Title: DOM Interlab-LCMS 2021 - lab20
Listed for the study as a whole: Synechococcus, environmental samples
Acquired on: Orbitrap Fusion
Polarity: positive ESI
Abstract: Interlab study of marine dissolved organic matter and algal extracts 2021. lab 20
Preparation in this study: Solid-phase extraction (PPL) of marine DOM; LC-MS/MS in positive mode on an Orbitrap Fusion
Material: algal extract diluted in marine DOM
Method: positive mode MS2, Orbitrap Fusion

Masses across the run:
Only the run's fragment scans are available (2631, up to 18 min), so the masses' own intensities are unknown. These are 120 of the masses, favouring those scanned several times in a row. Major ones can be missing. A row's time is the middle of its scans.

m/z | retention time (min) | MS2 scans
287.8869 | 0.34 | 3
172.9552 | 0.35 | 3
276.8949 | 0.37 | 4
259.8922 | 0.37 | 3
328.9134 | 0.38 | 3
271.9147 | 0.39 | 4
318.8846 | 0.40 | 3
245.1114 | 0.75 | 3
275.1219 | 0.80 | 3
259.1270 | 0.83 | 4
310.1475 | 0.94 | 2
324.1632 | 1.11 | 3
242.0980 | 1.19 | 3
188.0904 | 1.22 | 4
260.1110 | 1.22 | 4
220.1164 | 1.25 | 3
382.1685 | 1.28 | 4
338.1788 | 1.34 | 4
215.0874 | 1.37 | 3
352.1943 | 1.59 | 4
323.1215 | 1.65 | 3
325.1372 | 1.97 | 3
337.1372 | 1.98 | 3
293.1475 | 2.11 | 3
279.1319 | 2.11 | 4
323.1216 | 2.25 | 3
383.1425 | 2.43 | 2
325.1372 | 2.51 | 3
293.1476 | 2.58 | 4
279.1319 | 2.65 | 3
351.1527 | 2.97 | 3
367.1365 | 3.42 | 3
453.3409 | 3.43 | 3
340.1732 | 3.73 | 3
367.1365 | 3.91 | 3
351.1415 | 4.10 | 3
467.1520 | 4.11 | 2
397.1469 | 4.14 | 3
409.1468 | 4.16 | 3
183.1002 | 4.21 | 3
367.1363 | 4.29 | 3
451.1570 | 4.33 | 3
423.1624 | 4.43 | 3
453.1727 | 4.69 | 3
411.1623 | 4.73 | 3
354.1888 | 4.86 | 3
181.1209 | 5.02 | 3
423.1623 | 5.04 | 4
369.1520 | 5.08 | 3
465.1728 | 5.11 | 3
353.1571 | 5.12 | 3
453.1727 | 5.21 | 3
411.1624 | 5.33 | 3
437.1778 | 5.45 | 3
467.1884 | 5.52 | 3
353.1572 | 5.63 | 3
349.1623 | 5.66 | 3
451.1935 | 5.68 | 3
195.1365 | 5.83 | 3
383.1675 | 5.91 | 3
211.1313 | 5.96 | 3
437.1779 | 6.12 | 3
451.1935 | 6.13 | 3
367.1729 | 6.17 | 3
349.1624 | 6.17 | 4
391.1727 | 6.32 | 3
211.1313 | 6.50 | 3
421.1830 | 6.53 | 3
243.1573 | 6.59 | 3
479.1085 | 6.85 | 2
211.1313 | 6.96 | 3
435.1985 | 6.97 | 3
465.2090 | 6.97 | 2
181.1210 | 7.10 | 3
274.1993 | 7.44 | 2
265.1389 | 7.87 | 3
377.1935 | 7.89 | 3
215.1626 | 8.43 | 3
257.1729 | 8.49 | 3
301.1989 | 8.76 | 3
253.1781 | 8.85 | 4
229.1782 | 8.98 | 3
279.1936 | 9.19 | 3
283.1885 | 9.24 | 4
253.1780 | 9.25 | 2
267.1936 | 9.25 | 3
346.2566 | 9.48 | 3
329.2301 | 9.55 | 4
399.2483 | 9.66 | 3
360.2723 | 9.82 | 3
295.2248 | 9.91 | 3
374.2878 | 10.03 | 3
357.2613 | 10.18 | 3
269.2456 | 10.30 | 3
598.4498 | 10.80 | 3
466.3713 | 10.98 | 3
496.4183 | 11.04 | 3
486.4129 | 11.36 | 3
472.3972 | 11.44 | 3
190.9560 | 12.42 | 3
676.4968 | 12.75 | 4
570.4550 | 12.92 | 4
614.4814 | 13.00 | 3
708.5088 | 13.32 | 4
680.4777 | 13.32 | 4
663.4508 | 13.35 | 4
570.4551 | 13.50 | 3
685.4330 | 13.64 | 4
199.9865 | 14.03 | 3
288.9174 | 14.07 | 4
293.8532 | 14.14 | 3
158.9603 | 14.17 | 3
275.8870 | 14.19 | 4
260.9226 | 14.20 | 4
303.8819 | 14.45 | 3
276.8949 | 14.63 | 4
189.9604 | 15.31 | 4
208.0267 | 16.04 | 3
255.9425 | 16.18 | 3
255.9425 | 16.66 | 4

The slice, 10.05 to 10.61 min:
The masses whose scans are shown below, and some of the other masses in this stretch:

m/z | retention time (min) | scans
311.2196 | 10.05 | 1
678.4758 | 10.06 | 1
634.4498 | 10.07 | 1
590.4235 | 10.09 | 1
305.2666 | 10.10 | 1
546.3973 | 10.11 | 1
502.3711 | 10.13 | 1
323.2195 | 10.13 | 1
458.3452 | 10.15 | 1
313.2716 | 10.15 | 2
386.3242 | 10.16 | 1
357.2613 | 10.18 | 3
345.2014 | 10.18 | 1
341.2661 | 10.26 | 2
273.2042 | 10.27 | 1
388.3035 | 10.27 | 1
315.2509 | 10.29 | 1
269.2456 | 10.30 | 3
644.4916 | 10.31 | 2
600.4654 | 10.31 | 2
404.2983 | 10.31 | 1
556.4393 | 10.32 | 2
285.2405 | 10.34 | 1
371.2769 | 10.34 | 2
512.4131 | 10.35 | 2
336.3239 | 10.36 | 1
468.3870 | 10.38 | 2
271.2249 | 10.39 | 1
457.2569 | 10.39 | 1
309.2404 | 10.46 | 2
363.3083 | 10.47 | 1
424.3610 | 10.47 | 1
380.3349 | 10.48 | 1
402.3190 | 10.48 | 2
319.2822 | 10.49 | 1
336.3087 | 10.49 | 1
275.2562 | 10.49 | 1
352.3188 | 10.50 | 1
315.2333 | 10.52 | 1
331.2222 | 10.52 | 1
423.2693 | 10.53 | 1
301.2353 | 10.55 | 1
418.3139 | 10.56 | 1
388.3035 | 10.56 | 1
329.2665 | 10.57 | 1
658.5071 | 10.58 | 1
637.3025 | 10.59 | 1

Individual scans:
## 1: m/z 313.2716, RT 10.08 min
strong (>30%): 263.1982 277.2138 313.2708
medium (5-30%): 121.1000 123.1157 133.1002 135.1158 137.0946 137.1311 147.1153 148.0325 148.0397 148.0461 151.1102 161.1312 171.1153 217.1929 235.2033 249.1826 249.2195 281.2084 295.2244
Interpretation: Tentative composition C19H37O3+. Another ion of the same compound would help confirm this.

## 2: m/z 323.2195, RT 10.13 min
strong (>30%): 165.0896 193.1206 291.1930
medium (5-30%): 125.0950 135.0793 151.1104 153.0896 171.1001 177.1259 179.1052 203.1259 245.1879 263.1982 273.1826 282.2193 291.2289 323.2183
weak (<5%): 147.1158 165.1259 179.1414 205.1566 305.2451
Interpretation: Mass differences fit CH4O to 291.1930, C2H4O2 to 263.1982. Likely formula C19H30O4 ([M+H]+, ion C19H31O4+). (p = 0.83)

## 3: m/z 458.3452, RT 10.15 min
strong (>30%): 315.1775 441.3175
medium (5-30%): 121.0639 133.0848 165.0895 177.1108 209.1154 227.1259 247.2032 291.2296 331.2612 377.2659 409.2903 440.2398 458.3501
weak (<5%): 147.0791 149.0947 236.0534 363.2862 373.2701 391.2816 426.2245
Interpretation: Likely formula C25H44O6 ([M+NH4]+, ion C25H48NO6+). (p = 0.95).
Chance of each structure for C25H44O6 [M+NH4]+: 0.50 CCCCCCC(C)(C)c1ccc(OCCOCCOCCOCCOCCO)cc1 | 0.06 CCCCCCCCCc1ccc(OCCOCCOCCOCCOCCO)cc1 | 0.04 CCC(C)CCC(CC)c1ccc(OCCOCCOCCOCCOCCO)cc1 | 0.04 CCCCCC(C)(CC)c1ccc(OCCOCCOCCOCCOCCO)cc1 | 0.36 something else

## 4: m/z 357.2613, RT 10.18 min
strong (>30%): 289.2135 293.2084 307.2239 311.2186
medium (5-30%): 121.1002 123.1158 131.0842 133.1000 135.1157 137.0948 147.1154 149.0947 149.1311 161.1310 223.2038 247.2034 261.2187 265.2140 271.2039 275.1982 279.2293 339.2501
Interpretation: Likely formula C20H36O5 ([M+H]+, ion C20H37O5+). (p = 0.96)

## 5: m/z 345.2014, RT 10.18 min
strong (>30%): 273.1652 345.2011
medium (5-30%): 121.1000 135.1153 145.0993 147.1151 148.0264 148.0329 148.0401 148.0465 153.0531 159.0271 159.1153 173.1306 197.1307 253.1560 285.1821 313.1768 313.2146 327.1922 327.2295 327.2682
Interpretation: Elutes with scan 2, and the two masses fit one molecule, C19H30O4, as [M+H]+ there and [M+Na]+ here. That would make the ion C19H30NaO4+.

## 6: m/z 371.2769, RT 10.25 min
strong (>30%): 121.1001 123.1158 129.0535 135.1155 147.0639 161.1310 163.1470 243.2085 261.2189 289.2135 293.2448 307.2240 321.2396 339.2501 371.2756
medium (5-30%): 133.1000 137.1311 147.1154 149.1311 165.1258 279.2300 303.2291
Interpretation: Likely formula C21H38O5 ([M+H]+, ion C21H39O5+). (p = 0.83)

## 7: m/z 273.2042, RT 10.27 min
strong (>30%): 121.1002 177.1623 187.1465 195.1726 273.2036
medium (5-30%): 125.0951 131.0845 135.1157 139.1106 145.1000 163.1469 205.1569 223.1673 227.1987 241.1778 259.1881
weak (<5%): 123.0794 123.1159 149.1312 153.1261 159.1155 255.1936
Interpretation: The ion is C15H29O4+. (p = 1.00)

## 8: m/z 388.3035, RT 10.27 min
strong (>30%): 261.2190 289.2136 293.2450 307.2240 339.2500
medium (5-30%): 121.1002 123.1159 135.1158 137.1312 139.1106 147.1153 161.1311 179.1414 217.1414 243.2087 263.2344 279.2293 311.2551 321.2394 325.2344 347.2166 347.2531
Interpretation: Elutes with scan 6, and together they fit one molecule, C21H38O5, as [M+H]+ there and [M+NH4]+ here. That would make the ion C21H42NO5+.

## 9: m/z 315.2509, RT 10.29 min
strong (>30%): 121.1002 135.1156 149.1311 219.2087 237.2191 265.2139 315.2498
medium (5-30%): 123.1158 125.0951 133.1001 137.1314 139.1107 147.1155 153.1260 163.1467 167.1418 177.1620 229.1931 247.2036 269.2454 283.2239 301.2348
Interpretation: Likely formula C18H34O4 ([M+H]+, ion C18H35O4+). (p = 0.98)

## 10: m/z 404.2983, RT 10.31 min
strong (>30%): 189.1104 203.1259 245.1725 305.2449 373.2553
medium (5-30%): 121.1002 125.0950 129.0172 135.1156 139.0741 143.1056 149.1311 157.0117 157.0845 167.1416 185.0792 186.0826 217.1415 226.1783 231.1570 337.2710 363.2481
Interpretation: Mass differences fit CH5N to 373.2553. By mass alone: 157.0845 C8H13O3+, 157.0117 C6H5O5+, 149.1311 C11H17+, 129.0172 C5H5O4+, 125.0950 C8H13O+. Tentative formulas, best first: C21H42NO6+, score 0.87. The first would be C21H38O6 as [M+NH4]+.

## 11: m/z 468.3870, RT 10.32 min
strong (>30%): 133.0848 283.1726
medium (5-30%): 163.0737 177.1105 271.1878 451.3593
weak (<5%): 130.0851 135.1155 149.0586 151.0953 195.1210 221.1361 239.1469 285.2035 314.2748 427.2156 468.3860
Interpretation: Likely formula C24H50O7 ([M+NH4]+, ion C24H54NO7+). (p = 0.94) Class: Organooxygen compounds.

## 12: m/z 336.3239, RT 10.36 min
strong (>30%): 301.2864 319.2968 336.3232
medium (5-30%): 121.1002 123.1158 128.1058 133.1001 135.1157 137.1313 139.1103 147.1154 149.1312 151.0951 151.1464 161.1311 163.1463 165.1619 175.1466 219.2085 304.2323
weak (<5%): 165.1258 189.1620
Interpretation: Tentative composition C22H42NO+. (p = 0.82)

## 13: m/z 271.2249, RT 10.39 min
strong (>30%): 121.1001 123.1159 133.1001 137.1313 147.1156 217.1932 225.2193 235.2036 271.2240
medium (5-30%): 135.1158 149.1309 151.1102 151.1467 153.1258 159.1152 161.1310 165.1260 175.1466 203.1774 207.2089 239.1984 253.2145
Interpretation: The ion is C16H31O3+. (p = 1.00) Class: Fatty Acyls.

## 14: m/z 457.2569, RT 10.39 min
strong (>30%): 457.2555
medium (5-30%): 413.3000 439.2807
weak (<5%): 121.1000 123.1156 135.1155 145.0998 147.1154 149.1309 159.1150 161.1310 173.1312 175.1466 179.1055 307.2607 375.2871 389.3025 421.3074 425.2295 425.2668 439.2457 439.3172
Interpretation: Mass differences fit H2O to 439.2457, CH4O to 425.2295. By mass alone: 159.1150 C12H15+, 147.1154 C11H15+, 135.1155 C10H15+, 123.1156 C9H15+, 121.1000 C9H13+.

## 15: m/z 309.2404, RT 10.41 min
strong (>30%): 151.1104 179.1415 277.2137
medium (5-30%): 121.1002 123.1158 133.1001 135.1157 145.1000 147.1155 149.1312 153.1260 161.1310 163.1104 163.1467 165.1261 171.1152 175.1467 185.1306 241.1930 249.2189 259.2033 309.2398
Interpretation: The ion is C19H33O3+. (p = 1.00) Class: Fatty Acyls.

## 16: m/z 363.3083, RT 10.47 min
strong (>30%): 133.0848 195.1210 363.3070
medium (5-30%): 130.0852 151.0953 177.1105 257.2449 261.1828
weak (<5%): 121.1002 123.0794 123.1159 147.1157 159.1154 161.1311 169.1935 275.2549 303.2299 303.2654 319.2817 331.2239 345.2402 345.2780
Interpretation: The ion is C20H43O5+. (p = 1.00) Class: Organooxygen compounds.

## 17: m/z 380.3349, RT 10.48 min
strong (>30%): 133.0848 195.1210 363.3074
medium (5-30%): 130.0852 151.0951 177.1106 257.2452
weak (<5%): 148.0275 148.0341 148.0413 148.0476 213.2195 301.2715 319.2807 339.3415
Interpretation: Mass differences fit NH3 to 363.3074. Likely 3,6,9,12-Tetraoxatetracosan-1-ol, CCCCCCCCCCCCOCCOCCOCCOCCO or a close isomer (C20H42O5, [M+NH4]+). (p = 0.77) Class: Organooxygen compounds.

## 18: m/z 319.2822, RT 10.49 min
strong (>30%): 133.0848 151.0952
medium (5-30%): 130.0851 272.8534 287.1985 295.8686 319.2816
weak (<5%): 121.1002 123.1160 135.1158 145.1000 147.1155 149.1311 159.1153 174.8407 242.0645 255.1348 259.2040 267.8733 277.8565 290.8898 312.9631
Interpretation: Likely formula C18H38O4 ([M+H]+, ion C18H39O4+). (p = 0.88)

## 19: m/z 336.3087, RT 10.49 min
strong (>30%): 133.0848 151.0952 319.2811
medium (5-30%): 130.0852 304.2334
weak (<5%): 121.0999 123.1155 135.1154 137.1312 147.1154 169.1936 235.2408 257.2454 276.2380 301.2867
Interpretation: Appears at about the same time as scan 18, and together they fit one molecule, C18H38O4, as [M+H]+ there and [M+NH4]+ here. Mass differences fit NH3 to 319.2811. Likely Triethylene Glycol Monododecyl Ether, CCCCCCCCCCCCOCCOCCOCCO or a close isomer (C18H38O4, [M+NH4]+). (p = 0.77) Class: Organooxygen compounds.

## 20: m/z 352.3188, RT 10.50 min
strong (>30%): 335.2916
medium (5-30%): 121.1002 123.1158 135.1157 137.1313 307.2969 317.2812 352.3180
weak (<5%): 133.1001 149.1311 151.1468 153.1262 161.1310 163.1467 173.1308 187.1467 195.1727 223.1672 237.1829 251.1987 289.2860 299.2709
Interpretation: The ion is C22H42NO2+. (p = 0.99)

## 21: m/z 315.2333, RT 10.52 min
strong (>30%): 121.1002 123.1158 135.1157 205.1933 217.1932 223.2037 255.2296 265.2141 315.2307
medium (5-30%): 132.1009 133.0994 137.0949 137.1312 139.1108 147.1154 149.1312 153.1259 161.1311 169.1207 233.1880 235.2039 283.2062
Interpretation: Mass differences fit CH4O to 283.2062. Likely formula C18H34O2S ([M+H]+, ion C18H35O2S+). A better scan would help confirm this. (p = 0.76)

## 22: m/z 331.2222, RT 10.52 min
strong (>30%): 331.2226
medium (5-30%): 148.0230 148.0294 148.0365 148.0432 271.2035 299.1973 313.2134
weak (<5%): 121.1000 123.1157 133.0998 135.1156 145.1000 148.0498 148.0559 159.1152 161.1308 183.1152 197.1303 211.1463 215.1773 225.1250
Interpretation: Tentative composition C21H31O3+. (p = 0.69)

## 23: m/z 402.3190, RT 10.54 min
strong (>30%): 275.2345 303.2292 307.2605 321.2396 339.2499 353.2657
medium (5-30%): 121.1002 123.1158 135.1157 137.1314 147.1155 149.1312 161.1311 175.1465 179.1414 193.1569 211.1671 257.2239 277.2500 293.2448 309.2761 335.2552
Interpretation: Likely formula C22H40O5 ([M+NH4]+, ion C22H44NO5+). (p = 0.92)

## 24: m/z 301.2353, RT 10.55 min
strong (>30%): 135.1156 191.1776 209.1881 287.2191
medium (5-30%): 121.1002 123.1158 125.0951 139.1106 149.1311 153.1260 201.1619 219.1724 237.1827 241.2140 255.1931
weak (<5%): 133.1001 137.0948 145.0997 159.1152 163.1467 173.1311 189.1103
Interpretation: Likely formula C17H32O4 ([M+H]+, ion C17H33O4+). (p = 0.99)

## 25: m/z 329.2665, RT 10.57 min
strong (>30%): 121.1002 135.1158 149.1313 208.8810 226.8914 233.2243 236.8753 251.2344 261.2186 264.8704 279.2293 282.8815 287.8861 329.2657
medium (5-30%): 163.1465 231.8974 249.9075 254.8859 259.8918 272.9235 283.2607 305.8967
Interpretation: Mass differences fit CH2O2 to 283.2607. Tentative composition C19H37O4+.

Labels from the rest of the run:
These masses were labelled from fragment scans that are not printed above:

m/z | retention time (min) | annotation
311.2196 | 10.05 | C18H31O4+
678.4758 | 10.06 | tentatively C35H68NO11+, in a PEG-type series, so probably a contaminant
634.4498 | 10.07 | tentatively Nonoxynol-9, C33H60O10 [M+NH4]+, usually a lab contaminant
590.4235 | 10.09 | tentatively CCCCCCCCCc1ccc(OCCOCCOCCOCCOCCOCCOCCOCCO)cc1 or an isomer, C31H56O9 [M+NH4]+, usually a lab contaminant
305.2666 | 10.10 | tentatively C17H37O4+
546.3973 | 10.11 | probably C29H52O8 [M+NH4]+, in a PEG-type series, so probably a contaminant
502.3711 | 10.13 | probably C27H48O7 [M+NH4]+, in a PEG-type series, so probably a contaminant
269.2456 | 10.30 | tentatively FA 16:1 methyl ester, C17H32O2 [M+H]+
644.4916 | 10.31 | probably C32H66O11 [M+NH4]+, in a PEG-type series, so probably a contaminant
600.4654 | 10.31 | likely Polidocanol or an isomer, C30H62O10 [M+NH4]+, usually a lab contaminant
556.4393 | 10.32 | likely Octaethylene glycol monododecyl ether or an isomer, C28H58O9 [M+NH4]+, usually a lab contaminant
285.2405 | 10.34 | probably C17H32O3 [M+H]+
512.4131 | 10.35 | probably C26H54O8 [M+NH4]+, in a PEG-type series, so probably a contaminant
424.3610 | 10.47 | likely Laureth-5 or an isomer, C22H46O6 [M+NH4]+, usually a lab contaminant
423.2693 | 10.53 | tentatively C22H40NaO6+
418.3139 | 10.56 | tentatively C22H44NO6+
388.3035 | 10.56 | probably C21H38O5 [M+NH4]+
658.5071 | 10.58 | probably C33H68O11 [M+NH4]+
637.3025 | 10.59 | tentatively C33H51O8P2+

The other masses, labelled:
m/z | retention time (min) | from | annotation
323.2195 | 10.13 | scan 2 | probably C19H30O4 [M+H]+
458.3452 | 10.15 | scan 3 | probably C25H44O6 [M+NH4]+, in a PEG-type series, so probably a contaminant
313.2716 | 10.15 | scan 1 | tentatively C19H37O3+
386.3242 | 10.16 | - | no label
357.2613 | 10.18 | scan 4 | probably C20H36O5 [M+H]+
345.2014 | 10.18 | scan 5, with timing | probably [M+Na]+ of the molecule that gives 323.2195 (C19H30O4)
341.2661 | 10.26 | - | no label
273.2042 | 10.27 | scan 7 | C15H29O4+
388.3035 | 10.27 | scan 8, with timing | probably [M+NH4]+ of the molecule that gives 371.2769 (C21H38O5)
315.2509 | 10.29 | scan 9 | probably C18H34O4 [M+H]+
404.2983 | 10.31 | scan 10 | no label
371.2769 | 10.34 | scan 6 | probably C21H38O5 [M+H]+
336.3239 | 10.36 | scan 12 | tentatively C22H42NO+
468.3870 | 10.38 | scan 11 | probably C24H50O7 [M+NH4]+, in a PEG-type series, so probably a contaminant
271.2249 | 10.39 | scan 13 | C16H31O3+
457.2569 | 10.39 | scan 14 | no label
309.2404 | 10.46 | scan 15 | C19H33O3+
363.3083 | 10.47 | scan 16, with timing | probably [M+H]+ of the molecule that gives 380.3349 (likely 3,6,9,12-Tetraoxatetracosan-1-ol or an isomer), usually a lab contaminant
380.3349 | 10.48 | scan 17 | likely 3,6,9,12-Tetraoxatetracosan-1-ol or an isomer, C20H42O5 [M+NH4]+, usually a lab contaminant
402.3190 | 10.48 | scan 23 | probably C22H40O5 [M+NH4]+
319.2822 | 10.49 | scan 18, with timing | probably [M+H]+ of the molecule that gives 336.3087 (likely Triethylene Glycol Monododecyl Ether or an isomer), usually a lab contaminant
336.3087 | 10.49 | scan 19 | likely Triethylene Glycol Monododecyl Ether or an isomer, C18H38O4 [M+NH4]+, usually a lab contaminant
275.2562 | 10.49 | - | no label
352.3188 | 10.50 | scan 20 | C22H42NO2+
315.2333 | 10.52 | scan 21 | probably C18H34O2S [M+H]+
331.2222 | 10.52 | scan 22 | tentatively C21H31O3+
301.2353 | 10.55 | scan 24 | probably C17H32O4 [M+H]+
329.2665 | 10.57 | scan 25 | tentatively C19H37O4+

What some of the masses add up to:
- At 10.13 min, 2 masses probably come from one molecule, C19H30O4: 323.2195 [M+H]+ and 345.2014 [M+Na]+.
- At 10.34 min, 2 masses probably come from one molecule, C21H38O5: 371.2769 [M+H]+ and 388.3035 [M+NH4]+.
- At 10.48 min, 2 masses probably come from one molecule, likely 3,6,9,12-Tetraoxatetracosan-1-ol or an isomer (C20H42O5), usually a lab contaminant: 380.3349 [M+NH4]+ and 363.3083 [M+H]+.
- At 10.49 min, 2 masses probably come from one molecule, likely Triethylene Glycol Monododecyl Ether or an isomer (C18H38O4), usually a lab contaminant: 336.3087 [M+NH4]+ and 319.2822 [M+H]+.